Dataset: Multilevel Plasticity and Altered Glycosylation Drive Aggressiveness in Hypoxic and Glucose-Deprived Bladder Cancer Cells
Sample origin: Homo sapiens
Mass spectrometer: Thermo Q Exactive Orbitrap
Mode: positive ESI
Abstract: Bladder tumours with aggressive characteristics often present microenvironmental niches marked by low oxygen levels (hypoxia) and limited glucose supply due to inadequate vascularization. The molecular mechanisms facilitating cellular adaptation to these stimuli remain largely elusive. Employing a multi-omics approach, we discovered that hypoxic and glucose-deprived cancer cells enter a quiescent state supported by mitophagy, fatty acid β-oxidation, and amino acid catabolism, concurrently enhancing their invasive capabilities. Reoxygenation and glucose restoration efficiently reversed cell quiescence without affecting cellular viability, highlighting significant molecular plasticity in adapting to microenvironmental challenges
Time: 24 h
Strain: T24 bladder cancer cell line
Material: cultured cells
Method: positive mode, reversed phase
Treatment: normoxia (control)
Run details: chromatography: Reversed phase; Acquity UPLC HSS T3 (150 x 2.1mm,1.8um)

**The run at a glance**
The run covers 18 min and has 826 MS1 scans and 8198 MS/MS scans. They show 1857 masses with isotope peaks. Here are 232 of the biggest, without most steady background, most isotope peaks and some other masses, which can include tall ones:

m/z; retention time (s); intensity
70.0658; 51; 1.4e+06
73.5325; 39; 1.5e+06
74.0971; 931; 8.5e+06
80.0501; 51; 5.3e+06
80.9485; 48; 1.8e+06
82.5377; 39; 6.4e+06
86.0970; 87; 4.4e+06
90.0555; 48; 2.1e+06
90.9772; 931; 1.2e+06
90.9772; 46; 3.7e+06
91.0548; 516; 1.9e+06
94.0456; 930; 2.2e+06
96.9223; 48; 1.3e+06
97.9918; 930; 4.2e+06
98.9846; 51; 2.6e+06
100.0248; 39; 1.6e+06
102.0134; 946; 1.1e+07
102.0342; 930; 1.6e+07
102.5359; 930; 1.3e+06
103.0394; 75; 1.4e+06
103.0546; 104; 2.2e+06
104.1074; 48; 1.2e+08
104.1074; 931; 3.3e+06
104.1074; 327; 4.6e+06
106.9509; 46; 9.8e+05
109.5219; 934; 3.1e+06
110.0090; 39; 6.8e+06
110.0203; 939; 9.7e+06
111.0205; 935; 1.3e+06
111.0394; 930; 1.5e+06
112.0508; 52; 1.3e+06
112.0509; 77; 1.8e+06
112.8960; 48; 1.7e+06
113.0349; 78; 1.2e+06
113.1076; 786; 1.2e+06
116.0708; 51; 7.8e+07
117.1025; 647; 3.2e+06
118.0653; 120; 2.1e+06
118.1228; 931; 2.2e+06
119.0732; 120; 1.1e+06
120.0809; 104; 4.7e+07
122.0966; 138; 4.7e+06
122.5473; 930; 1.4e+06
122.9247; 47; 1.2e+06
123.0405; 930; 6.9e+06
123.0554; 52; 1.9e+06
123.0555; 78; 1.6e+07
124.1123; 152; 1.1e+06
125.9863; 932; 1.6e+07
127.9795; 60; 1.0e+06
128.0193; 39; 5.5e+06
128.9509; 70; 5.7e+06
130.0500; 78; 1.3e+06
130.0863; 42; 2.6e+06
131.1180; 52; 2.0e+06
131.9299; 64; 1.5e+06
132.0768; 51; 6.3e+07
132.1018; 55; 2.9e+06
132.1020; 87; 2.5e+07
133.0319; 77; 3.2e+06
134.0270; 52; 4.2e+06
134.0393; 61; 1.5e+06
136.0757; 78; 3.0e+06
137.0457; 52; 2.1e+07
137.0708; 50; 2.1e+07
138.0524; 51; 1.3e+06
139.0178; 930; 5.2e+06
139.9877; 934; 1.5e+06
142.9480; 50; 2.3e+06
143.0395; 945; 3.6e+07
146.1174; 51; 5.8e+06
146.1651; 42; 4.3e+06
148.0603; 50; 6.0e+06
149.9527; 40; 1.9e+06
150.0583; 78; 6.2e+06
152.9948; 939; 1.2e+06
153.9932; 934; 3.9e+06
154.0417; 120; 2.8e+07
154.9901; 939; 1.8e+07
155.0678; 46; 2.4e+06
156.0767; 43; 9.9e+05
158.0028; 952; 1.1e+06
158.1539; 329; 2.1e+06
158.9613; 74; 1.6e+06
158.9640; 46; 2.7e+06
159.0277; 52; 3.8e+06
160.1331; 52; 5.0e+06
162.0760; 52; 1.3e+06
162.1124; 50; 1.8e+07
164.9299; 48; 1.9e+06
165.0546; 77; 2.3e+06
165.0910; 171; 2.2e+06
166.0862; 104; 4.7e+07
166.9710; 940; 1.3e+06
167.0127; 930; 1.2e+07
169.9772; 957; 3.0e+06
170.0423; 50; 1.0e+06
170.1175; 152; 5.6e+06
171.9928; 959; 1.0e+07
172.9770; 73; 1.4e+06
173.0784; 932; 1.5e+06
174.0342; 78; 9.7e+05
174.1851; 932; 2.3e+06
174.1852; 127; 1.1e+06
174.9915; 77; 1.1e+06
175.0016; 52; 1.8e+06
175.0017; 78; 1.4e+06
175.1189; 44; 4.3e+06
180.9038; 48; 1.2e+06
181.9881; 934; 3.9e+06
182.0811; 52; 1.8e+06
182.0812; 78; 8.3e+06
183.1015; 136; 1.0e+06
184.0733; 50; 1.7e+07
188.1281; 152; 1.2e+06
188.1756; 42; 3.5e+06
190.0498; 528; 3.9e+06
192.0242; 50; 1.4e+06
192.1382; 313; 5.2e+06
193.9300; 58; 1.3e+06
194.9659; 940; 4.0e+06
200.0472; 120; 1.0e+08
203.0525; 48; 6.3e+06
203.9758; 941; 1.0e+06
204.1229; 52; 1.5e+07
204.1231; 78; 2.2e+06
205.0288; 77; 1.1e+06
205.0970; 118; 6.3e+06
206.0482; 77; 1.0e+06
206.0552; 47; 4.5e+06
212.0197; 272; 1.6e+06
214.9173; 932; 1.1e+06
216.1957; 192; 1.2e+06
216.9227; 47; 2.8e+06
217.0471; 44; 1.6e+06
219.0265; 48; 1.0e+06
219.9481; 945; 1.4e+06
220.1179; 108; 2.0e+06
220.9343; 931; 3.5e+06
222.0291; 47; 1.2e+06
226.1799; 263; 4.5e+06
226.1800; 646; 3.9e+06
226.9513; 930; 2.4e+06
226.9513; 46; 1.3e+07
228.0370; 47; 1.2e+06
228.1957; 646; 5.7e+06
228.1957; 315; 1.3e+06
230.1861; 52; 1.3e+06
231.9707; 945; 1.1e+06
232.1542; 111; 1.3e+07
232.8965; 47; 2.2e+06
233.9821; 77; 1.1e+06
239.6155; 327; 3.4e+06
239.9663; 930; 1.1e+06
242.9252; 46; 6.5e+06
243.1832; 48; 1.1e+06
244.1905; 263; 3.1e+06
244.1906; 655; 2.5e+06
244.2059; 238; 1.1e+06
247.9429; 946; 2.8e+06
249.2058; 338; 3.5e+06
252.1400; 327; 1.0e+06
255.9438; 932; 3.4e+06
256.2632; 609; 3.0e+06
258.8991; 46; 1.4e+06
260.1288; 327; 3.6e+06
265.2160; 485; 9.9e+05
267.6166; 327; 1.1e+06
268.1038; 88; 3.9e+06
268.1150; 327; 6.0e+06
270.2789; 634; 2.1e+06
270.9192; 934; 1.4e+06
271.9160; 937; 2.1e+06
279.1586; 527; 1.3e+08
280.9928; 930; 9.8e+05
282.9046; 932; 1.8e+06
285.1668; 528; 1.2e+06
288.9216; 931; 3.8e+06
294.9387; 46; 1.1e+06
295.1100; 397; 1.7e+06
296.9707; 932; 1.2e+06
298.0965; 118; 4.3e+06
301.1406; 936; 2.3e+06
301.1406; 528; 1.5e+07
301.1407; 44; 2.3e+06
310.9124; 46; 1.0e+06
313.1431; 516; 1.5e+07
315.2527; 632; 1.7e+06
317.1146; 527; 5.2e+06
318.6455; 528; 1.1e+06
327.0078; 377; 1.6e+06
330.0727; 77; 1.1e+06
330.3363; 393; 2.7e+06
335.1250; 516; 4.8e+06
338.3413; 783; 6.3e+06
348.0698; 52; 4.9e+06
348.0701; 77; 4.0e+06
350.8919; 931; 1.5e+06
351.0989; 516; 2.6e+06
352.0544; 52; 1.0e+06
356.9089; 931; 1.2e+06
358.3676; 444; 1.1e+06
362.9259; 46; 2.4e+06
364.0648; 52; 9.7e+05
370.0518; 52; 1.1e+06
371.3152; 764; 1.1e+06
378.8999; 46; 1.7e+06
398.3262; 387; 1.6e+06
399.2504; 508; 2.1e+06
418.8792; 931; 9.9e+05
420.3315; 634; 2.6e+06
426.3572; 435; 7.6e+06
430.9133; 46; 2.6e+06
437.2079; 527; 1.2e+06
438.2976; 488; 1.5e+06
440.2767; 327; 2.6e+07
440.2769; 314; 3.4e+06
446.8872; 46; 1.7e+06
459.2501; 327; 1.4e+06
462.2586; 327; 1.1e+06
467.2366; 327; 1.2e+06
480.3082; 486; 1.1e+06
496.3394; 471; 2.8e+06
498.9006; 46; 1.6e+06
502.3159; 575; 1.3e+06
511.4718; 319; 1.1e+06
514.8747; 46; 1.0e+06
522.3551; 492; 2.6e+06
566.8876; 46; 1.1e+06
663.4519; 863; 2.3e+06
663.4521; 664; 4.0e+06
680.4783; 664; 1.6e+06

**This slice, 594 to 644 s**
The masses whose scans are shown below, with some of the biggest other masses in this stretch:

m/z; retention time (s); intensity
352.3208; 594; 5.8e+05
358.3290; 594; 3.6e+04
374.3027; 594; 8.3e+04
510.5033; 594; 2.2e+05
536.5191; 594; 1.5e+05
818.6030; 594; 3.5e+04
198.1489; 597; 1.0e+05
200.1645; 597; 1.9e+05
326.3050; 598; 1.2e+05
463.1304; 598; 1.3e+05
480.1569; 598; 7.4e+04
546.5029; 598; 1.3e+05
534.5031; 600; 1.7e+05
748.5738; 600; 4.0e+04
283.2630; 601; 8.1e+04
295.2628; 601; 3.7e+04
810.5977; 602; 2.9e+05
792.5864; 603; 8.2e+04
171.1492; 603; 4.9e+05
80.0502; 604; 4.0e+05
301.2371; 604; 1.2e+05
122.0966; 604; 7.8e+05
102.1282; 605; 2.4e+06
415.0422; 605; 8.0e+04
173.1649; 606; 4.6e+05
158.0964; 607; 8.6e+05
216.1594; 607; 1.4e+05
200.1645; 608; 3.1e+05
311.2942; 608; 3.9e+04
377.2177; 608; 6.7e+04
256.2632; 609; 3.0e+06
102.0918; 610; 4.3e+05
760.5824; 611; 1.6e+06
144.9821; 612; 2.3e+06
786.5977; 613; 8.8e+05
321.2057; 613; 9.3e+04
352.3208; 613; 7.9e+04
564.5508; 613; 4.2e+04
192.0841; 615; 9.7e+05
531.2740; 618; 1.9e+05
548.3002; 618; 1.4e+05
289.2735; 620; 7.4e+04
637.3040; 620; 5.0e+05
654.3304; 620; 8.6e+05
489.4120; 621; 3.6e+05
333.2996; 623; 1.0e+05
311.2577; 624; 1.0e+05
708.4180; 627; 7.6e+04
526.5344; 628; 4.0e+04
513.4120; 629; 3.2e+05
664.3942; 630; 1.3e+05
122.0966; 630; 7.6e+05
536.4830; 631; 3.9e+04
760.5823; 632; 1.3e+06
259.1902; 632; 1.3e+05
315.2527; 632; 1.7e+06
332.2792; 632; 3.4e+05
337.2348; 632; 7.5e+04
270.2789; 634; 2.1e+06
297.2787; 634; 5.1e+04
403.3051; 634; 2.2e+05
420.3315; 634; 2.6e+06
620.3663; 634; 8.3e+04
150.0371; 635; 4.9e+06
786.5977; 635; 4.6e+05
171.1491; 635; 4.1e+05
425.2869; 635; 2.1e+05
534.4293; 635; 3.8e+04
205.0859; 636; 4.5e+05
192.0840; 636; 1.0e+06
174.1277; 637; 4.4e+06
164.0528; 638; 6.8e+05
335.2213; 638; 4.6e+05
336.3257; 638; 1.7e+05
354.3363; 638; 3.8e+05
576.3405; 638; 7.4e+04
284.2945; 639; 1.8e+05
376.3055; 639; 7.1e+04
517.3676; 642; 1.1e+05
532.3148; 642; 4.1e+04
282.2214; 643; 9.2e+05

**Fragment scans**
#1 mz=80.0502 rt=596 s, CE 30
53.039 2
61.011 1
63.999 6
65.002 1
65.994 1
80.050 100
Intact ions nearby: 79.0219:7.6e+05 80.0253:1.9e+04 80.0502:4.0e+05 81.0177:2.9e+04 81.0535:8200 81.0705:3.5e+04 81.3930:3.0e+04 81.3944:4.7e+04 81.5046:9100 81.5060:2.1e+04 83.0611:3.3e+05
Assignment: Precursor loses HCN to 53.039. Small ions: 53.039 C4H5+.

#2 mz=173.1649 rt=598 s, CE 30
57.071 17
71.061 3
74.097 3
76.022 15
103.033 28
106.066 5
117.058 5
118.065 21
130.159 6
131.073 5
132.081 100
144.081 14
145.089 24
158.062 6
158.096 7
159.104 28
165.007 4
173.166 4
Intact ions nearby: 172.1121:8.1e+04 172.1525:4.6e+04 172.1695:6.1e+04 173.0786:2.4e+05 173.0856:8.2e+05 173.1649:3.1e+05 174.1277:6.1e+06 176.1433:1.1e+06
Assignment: Tentative composition C9H21N2O+. This spectrum alone may not be enough to confirm it. Much of the strong signal is not assigned to this ion. The spectrum may be mixed.

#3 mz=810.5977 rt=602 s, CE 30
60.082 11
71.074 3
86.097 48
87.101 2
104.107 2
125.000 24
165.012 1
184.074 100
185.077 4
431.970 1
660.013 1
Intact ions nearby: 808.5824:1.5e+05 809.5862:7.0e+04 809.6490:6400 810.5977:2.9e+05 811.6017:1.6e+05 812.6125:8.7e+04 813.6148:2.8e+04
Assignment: Fragments are those of a phosphatidylcholine. Mass fits PC 38:4, C46H84NO8P, as [M+H]+. Sum composition; the individual chains are not resolved.
Peak assignments:
60.082 = C3H10N+
86.097 = C5H12N+
125.000 = C2H6O4P+
184.074 = C5H15NO4P+

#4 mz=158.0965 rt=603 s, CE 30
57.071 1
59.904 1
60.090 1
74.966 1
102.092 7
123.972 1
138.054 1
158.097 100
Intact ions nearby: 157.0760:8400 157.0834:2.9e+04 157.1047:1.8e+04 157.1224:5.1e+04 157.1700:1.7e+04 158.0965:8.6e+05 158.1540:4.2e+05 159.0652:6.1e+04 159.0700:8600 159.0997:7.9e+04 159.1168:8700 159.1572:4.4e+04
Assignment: Tentative composition C11H12N+. A better scan would help confirm this.

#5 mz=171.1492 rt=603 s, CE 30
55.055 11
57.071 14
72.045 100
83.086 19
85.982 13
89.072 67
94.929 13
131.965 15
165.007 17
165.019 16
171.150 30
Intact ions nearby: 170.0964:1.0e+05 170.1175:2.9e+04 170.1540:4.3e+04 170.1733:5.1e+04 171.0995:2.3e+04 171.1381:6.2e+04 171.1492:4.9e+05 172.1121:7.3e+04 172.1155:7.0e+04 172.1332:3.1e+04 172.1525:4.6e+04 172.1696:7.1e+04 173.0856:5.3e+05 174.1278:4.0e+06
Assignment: Likely formula C9H18N2O ([M+H]+, ion C9H19N2O+).
Peak assignments:
55.055 = C4H7+
57.071 = C4H9+
72.045 = C3H6NO+
83.086 = C6H11+
89.072 = C3H9N2O+
171.150 = C9H19N2O+ precursor
Candidates for C9H18N2O [M+H]+, with the chance of each:
25% 3-Cyclohexyl-1,1-dimethylurea, CN(C)C(=O)NC1CCCCC1
75% none of these

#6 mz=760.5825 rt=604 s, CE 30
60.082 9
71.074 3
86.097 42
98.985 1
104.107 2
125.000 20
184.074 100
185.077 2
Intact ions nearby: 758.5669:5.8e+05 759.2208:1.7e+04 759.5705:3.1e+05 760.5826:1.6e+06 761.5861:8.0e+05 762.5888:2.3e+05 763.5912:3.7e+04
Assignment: PC 34:1, C42H82NO8P, [M+H]+; phosphatidylcholine by its class-specific fragments. Only the total of carbons and double bonds is known.
Peak assignments:
60.082 = C3H10N+
86.097 = C5H12N+
125.000 = C2H6O4P+
184.074 = C5H15NO4P+

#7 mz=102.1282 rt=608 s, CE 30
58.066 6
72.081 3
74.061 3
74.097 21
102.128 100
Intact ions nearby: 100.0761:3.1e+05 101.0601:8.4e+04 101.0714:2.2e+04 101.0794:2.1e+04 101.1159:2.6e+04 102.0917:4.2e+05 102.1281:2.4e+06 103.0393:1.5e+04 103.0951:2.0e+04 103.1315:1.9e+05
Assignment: [M+H]+ of C6H15N, probably Triethylamine, CCN(CC)CC. Likely class: Organonitrogen compounds.
Peak assignments:
58.066 = C3H8N+
72.081 = C4H10N+
74.097 = C4H12N+
102.128 = C6H16N+ precursor
Candidates for C6H15N [M+H]+, with the chance of each:
77% Triethylamine, CCN(CC)CC
23% none of these

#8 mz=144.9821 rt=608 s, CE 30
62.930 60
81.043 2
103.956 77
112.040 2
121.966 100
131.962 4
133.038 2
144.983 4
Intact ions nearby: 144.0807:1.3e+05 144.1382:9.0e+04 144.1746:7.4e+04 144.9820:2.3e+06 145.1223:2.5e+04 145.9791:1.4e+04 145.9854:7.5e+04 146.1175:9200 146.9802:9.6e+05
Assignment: Reads as inorganic or metal-containing ion.

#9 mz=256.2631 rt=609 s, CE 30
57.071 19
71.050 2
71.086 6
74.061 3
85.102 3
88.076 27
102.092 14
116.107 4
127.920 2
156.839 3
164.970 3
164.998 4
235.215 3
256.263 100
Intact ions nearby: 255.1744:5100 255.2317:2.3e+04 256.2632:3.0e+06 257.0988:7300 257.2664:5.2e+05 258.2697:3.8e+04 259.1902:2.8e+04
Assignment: Likely Palmitamide, CCCCCCCCCCCCCCCC(N)=O or a close isomer (C16H33NO, [M+H]+). Likely class: Fatty Acyls.
Peak assignments:
57.071 = C4H9+
71.050 = C4H7O+
71.086 = C5H11+
74.061 = C3H8NO+
85.102 = C6H13+
88.076 = C4H10NO+
102.092 = C5H12NO+
116.107 = C6H14NO+
256.263 = C16H34NO+ precursor

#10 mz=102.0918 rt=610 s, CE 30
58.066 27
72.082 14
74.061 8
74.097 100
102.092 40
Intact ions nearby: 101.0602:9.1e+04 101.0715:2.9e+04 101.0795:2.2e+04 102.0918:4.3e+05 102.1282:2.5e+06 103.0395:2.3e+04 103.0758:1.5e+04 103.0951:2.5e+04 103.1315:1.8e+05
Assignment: Composition C5H12NO+; not identified further. May be an in-source fragment.
Peak assignments:
58.066 = C3H8N+
72.082 = C4H10N+
74.061 = C3H8NO+
74.097 = C4H12N+
102.092 = C5H12NO+ precursor

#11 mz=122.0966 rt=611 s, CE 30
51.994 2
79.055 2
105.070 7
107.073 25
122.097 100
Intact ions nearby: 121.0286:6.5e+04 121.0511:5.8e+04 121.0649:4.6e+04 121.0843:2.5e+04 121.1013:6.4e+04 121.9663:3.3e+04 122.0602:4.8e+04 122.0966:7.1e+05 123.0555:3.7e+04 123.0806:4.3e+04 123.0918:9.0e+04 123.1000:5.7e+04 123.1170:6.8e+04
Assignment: Likely formula C8H11N ([M+H]+, ion C8H12N+).
Peak assignments:
79.055 = C6H7+
105.070 = C8H9+
107.073 = C7H9N+•
122.097 = C8H12N+ precursor
Candidates for C8H11N [M+H]+, with the chance of each:
34% 2,4-Dimethylaniline, Cc1ccc(N)c(C)c1
14% 2,5-Xylidine, Cc1ccc(C)c(N)c1
14% 3,5-Xylidine, Cc1cc(C)cc(N)c1
38% none of these

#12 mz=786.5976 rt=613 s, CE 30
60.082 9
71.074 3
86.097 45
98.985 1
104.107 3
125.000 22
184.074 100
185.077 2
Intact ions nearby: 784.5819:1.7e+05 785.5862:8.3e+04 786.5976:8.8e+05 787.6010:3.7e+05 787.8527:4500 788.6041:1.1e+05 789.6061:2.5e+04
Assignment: [M+H]+ of PC 36:2, C44H84NO8P (rule-based lipid annotation). Sum composition; the individual chains are not resolved.
Peak assignments:
60.082 = C3H10N+
86.097 = C5H12N+
125.000 = C2H6O4P+
184.074 = C5H15NO4P+

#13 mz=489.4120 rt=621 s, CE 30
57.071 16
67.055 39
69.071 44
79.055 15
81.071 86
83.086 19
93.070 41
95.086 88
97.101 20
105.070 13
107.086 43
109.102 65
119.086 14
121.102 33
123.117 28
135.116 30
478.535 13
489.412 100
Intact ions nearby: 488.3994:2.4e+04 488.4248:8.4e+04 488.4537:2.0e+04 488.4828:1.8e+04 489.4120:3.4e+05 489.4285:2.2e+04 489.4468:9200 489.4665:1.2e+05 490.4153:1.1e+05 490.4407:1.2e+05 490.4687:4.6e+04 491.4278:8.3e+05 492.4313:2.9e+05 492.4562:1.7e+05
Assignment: Small ions: 123.117 C9H15+, 121.102 C9H13+, 119.086 C9H11+, 109.102 C8H13+, 107.086 C8H11+, 105.070 C8H9+, 97.101 C7H13+, 95.086 C7H11+, 93.070 C7H9+, 83.086 C6H11+, 81.071 C6H9+, 79.055 C6H7+, 69.071 C5H9+, 67.055 C5H7+, 57.071 C4H9+.

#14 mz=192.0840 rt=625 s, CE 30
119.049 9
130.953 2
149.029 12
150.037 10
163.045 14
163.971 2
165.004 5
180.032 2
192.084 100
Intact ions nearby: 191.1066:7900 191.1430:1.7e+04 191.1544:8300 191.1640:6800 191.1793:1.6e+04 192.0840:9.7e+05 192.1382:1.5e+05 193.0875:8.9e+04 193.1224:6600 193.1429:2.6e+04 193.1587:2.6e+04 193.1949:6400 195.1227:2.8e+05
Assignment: Composition C11H14NS+; not identified further.
Peak assignments:
149.029 = C8H7NS+•
150.037 = C8H8NS+
163.045 = C9H9NS+•
192.084 = C11H14NS+ precursor

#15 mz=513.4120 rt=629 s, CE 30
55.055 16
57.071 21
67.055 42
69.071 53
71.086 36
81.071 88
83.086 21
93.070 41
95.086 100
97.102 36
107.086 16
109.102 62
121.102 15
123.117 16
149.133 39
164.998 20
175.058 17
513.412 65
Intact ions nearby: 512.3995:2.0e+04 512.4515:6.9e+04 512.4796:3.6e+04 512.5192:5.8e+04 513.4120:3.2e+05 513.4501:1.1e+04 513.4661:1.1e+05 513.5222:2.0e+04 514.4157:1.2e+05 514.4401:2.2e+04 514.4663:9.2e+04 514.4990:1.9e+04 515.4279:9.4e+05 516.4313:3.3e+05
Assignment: Small ions: 149.133 C11H17+, 123.117 C9H15+, 121.102 C9H13+, 109.102 C8H13+, 107.086 C8H11+, 97.102 C7H13+, 95.086 C7H11+, 93.070 C7H9+, 83.086 C6H11+, 81.071 C6H9+, 71.086 C5H11+, 69.071 C5H9+, 67.055 C5H7+, 57.071 C4H9+, 55.055 C4H7+.

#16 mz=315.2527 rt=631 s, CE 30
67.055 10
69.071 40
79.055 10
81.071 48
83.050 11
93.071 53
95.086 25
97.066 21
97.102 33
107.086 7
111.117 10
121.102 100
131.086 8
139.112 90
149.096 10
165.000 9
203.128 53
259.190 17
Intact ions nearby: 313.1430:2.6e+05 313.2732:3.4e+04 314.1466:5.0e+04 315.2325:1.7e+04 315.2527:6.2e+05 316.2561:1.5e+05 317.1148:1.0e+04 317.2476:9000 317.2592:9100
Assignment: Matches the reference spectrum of Dibutyl sebacate. Formula C18H34O4, ion [M+H]+, structure CCCCOC(=O)CCCCCCCCC(=O)OCCCC. (Fatty Acyls).
Peak assignments:
67.055 = C5H7+
69.071 = C5H9+
79.055 = C6H7+
81.071 = C6H9+
83.050 = C5H7O+
93.071 = C7H9+
95.086 = C7H11+
97.066 = C6H9O+
97.102 = C7H13+
107.086 = C8H11+
111.117 = C8H15+
121.102 = C9H13+
131.086 = C10H11+
139.112 = C9H15O+
149.096 = C10H13O+
203.128 = C10H19O4+

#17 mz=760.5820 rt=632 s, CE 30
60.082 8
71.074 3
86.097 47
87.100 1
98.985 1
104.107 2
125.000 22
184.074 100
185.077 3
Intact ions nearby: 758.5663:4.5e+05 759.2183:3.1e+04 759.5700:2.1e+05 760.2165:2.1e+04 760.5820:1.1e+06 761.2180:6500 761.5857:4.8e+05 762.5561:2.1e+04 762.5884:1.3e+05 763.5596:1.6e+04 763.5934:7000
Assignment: phosphatidylcholine; PC 34:1; C42H82NO8P; [M+H]+.
Peak assignments:
60.082 = C3H10N+
86.097 = C5H12N+
125.000 = C2H6O4P+
184.074 = C5H15NO4P+

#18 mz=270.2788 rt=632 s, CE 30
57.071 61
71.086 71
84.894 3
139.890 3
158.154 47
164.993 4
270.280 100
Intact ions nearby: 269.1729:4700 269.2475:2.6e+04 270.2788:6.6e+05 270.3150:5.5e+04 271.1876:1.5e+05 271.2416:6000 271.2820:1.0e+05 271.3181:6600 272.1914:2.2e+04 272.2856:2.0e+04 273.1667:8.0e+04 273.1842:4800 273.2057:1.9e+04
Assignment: Likely formula C17H35NO ([M+H]+, ion C17H36NO+).
Peak assignments:
57.071 = C4H9+
71.086 = C5H11+
158.154 = C9H20NO+
270.280 = C17H36NO+ precursor
Candidates for C17H35NO [M+H]+, with the chance of each:
28% N,N-bis(2-ethylhexyl)formamide, CCCCC(CC)CN(C=O)CC(CC)CCCC
6% N,N-dioctylformamide, CCCCCCCCN(C=O)CCCCCCCC
4% N-octylnonanamide, CCCCCCCCNC(=O)CCCCCCCC
62% none of these

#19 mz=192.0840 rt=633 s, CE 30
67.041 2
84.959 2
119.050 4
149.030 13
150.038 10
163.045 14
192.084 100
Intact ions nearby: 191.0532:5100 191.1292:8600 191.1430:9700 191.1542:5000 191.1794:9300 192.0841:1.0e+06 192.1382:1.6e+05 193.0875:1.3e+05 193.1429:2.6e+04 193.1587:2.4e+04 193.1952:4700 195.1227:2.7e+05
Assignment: Composition C11H14NS+; not identified further.
Peak assignments:
149.030 = C8H7NS+•
150.038 = C8H8NS+
163.045 = C9H9NS+•
192.084 = C11H14NS+ precursor

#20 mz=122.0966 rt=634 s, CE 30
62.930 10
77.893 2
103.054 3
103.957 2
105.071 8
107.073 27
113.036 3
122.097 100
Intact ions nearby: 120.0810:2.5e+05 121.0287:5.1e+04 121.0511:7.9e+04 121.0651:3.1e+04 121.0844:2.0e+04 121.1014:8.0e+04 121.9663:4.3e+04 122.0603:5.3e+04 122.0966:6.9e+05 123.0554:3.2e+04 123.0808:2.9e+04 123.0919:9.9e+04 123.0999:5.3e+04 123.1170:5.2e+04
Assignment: Likely formula C8H11N ([M+H]+, ion C8H12N+).
Peak assignments:
105.071 = C8H9+
107.073 = C7H9N+•
122.097 = C8H12N+ precursor

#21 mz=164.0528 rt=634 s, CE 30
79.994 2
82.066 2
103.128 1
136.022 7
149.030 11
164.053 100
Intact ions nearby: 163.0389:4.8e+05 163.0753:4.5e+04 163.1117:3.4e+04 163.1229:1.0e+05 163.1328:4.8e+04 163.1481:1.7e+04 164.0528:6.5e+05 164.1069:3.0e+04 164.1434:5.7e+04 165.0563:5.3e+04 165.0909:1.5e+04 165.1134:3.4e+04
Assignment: Likely formula C9H9NS ([M+H]+, ion C9H10NS+).
Peak assignments:
82.066 = C5H8N+
136.022 = C7H6NS+
149.030 = C8H7NS+•
164.053 = C9H10NS+ precursor
Candidates for C9H9NS [M+H]+, with the chance of each:
35% 2-ethyl-1,3-benzothiazole, CCc1nc2ccccc2s1
5% 3-ethylthieno[3,2-c]pyridine, CCc1csc2ccncc12
3% 2,5-Dimethylbenzothiazole, Cc1ccc2sc(C)nc2c1
57% none of these

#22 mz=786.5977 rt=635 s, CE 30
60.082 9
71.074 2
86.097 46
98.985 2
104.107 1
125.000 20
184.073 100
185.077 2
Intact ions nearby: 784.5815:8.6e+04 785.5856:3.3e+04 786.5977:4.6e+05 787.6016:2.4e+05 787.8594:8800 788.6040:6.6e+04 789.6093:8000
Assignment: Lipid: PC 36:2 (C44H84NO8P, [M+H]+). Only the total of carbons and double bonds is known.
Peak assignments:
60.082 = C3H10N+
86.097 = C5H12N+
125.000 = C2H6O4P+
184.073 = C5H15NO4P+

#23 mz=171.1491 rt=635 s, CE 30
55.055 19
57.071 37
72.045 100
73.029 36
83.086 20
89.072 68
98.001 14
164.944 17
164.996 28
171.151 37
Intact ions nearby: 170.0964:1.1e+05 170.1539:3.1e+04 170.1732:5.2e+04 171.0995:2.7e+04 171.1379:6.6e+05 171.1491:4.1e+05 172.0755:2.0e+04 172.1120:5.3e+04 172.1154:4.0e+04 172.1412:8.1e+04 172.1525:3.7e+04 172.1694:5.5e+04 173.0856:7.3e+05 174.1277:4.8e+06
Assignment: Likely formula C9H18N2O ([M+H]+, ion C9H19N2O+).
Peak assignments:
55.055 = C4H7+
57.071 = C4H9+
72.045 = C3H6NO+
83.086 = C6H11+
89.072 = C3H9N2O+
171.151 = C9H19N2O+ precursor
Candidates for C9H18N2O [M+H]+, with the chance of each:
47% 3-Cyclohexyl-1,1-dimethylurea, CN(C)C(=O)NC1CCCCC1
53% none of these

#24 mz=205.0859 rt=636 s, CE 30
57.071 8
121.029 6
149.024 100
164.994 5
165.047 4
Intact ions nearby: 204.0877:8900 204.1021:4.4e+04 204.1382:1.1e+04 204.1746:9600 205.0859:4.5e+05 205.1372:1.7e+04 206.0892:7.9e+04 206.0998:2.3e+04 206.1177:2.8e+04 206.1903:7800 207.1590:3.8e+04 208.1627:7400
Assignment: Composition C12H13O3+; not identified further.
Peak assignments:
57.071 = C4H9+
121.029 = C7H5O2+
149.024 = C8H5O3+
Candidates for C12H14O4 [M+H-H2O]+, with the chance of each:
27% Monobutyl phthalate, CCCCOC(=O)c1ccccc1C(=O)O
8% Diethyl phthalate, CCOC(=O)c1ccccc1C(=O)OCC
65% none of these

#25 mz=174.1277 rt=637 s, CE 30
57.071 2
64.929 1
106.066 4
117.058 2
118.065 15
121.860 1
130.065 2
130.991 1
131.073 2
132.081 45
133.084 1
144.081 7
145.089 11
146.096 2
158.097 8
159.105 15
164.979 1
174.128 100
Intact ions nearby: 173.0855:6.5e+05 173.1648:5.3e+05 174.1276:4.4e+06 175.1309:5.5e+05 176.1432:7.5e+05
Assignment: [M+H]+, C12H15N, CC1=CC(C)(C)Nc2ccccc21, 2,2,4-Trimethyl-1,2-dihydroquinoline [level 2] No standard was run, so an isomer is possible. Class: Organoheterocyclic compounds / Quinolines and derivatives.
Peak assignments:
118.065 = C8H8N+
132.081 = C9H10N+
144.081 = C10H10N+
145.089 = C10H11N+•
158.097 = C11H12N+
159.105 = C11H13N+•
174.128 = C12H16N+ precursor

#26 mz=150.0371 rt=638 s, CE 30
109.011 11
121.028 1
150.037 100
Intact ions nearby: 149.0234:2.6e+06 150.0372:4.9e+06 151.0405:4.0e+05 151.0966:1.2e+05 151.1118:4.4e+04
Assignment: Composition C8H8NS+; not identified further.
Peak assignments:
109.011 = C6H5S+
150.037 = C8H8NS+ precursor

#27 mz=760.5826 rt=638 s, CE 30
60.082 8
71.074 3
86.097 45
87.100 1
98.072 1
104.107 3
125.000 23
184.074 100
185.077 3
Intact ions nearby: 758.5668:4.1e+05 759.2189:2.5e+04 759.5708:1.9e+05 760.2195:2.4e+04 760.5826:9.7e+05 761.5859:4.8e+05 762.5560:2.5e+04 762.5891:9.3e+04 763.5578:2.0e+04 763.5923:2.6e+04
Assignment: phosphatidylcholine; PC 34:1; C42H82NO8P; [M+H]+. Sum composition; the individual chains are not resolved.
Peak assignments:
60.082 = C3H10N+
86.097 = C5H12N+
125.000 = C2H6O4P+
184.074 = C5H15NO4P+

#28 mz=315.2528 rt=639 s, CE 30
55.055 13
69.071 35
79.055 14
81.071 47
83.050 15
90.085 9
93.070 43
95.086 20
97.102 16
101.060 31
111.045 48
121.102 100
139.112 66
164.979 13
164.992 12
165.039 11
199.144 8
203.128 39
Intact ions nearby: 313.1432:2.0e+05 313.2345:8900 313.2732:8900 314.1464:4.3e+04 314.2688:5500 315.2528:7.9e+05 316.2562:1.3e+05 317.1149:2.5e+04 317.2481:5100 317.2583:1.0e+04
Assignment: C18H34O4, [M+H]+: Dibutyl sebacate or an isomer (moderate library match). CCCCOC(=O)CCCCCCCCC(=O)OCCCC.
Peak assignments:
55.055 = C4H7+
69.071 = C5H9+
79.055 = C6H7+
81.071 = C6H9+
83.050 = C5H7O+
93.070 = C7H9+
95.086 = C7H11+
97.102 = C7H13+
101.060 = C5H9O2+
121.102 = C9H13+
139.112 = C9H15O+
203.128 = C10H19O4+

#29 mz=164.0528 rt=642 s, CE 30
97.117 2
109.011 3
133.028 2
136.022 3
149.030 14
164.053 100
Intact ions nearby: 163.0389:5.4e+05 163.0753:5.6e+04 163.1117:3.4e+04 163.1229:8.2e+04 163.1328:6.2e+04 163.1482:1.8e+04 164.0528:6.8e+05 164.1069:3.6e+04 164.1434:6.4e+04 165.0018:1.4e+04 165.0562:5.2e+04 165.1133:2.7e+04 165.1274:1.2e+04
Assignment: Likely formula C9H9NS ([M+H]+, ion C9H10NS+).
Peak assignments:
109.011 = C6H5S+
136.022 = C7H6NS+
149.030 = C8H7NS+•
164.053 = C9H10NS+ precursor
Candidates for C9H9NS [M+H]+, with the chance of each:
38% 2-ethyl-1,3-benzothiazole, CCc1nc2ccccc2s1
62% none of these

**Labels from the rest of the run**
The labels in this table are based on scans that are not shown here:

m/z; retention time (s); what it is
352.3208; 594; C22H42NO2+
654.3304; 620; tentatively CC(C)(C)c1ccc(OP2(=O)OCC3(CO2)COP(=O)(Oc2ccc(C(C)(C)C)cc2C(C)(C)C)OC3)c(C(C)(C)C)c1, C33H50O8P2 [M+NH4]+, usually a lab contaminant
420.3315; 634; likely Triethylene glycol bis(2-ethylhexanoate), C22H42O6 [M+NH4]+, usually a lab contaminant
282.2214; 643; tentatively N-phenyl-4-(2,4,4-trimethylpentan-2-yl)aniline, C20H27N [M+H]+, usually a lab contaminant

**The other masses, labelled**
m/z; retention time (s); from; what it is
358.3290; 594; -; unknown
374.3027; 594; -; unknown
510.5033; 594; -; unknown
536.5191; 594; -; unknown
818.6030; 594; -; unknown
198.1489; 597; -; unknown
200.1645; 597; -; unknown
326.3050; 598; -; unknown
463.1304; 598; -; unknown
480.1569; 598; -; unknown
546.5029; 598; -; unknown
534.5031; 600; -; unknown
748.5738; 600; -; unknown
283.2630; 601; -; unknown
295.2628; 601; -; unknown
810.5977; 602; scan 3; PC 38:4, C46H84NO8P [M+H]+
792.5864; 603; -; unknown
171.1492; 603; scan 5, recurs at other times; probably C9H18N2O [M+H]+ (perhaps background, or a peak's tail)
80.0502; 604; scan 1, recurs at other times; unknown (perhaps background, or a peak's tail)
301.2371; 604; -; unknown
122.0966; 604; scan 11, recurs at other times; probably C8H11N [M+H]+ (perhaps background, or a peak's tail)
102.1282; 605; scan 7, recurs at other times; likely Triethylamine, C6H15N [M+H]+, usually a lab contaminant (perhaps background, or a peak's tail)
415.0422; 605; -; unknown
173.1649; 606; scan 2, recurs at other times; tentatively C9H21N2O+ (the spectrum may be mixed) (perhaps background, or a peak's tail)
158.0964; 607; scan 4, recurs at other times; tentatively C11H12N+ (perhaps background, or a peak's tail)
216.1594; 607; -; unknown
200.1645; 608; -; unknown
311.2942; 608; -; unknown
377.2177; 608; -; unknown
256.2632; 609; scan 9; likely Palmitamide or an isomer, C16H33NO [M+H]+, usually a lab contaminant
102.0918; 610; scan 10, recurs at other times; C5H12NO+ (perhaps background, or a peak's tail)
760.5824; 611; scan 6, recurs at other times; PC 34:1, C42H82NO8P [M+H]+ (perhaps background, or a peak's tail)
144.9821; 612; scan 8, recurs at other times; probably an inorganic or metal-containing ion (perhaps background, or a peak's tail)
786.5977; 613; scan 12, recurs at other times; PC 36:2, C44H84NO8P [M+H]+ (perhaps background, or a peak's tail)
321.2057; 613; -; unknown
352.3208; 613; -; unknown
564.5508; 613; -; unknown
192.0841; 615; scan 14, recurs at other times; C11H14NS+ (perhaps background, or a peak's tail)
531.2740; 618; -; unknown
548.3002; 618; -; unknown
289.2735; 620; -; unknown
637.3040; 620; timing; probably [M+H]+ of the molecule that gives 654.3304 (C33H50O8P2), usually a lab contaminant
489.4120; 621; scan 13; unknown
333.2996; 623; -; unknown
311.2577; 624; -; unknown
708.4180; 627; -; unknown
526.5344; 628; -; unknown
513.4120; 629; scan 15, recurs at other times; unknown (perhaps background, or a peak's tail)
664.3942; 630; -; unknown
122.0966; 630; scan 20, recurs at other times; probably C8H11N [M+H]+ (perhaps background, or a peak's tail)
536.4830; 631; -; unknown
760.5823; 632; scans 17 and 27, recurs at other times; PC 34:1, C42H82NO8P [M+H]+ (perhaps background, or a peak's tail)
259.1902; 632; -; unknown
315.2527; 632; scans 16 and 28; putatively Dibutyl sebacate, C18H34O4 [M+H]+, usually a lab contaminant
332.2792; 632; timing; probably [M+NH4]+ of the molecule that gives 315.2527 (putatively Dibutyl sebacate), usually a lab contaminant
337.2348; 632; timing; probably [M+Na]+ of the molecule that gives 315.2527 (putatively Dibutyl sebacate), usually a lab contaminant
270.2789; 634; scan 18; probably C17H35NO [M+H]+
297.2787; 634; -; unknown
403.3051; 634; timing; probably [M+H]+ of the molecule that gives 420.3315 (likely Triethylene glycol bis(2-ethylhexanoate)), usually a lab contaminant
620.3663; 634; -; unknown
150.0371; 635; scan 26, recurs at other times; C8H8NS+ (perhaps background, or a peak's tail)
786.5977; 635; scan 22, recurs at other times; PC 36:2, C44H84NO8P [M+H]+ (perhaps background, or a peak's tail)
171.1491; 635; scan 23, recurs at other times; probably C9H18N2O [M+H]+ (perhaps background, or a peak's tail)
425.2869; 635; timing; probably [M+Na]+ of the molecule that gives 420.3315 (likely Triethylene glycol bis(2-ethylhexanoate)), usually a lab contaminant
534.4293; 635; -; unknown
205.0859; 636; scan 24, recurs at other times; C12H13O3+ (perhaps background, or a peak's tail)
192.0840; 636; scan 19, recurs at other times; C11H14NS+ (perhaps background, or a peak's tail)
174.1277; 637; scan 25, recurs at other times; putatively 2,2,4-Trimethyl-1,2-dihydroquinoline, C12H15N [M+H]+, usually a lab contaminant (perhaps background, or a peak's tail)
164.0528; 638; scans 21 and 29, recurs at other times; probably C9H9NS [M+H]+ (perhaps background, or a peak's tail)
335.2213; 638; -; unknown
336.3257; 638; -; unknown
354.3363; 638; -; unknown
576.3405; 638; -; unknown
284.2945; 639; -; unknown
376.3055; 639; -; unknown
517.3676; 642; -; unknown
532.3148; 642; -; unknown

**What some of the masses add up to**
- At 620 s, 2 masses probably come from one molecule, tentatively CC(C)(C)c1ccc(OP2(=O)OCC3(CO2)COP(=O)(Oc2ccc(C(C)(C)C)cc2C(C)(C)C)OC3)c(C(C)(C)C)c1 (C33H50O8P2), usually a lab contaminant: 654.3304 [M+NH4]+ and 637.3040 [M+H]+.
- At 632 s, 3 masses probably come from one molecule, putatively Dibutyl sebacate (C18H34O4), usually a lab contaminant: 315.2527 [M+H]+, 337.2348 [M+Na]+ and 332.2792 [M+NH4]+.
- At 634 s, 3 masses probably come from one molecule, likely Triethylene glycol bis(2-ethylhexanoate) (C22H42O6), usually a lab contaminant: 420.3315 [M+NH4]+, 403.3051 [M+H]+ and 425.2869 [M+Na]+.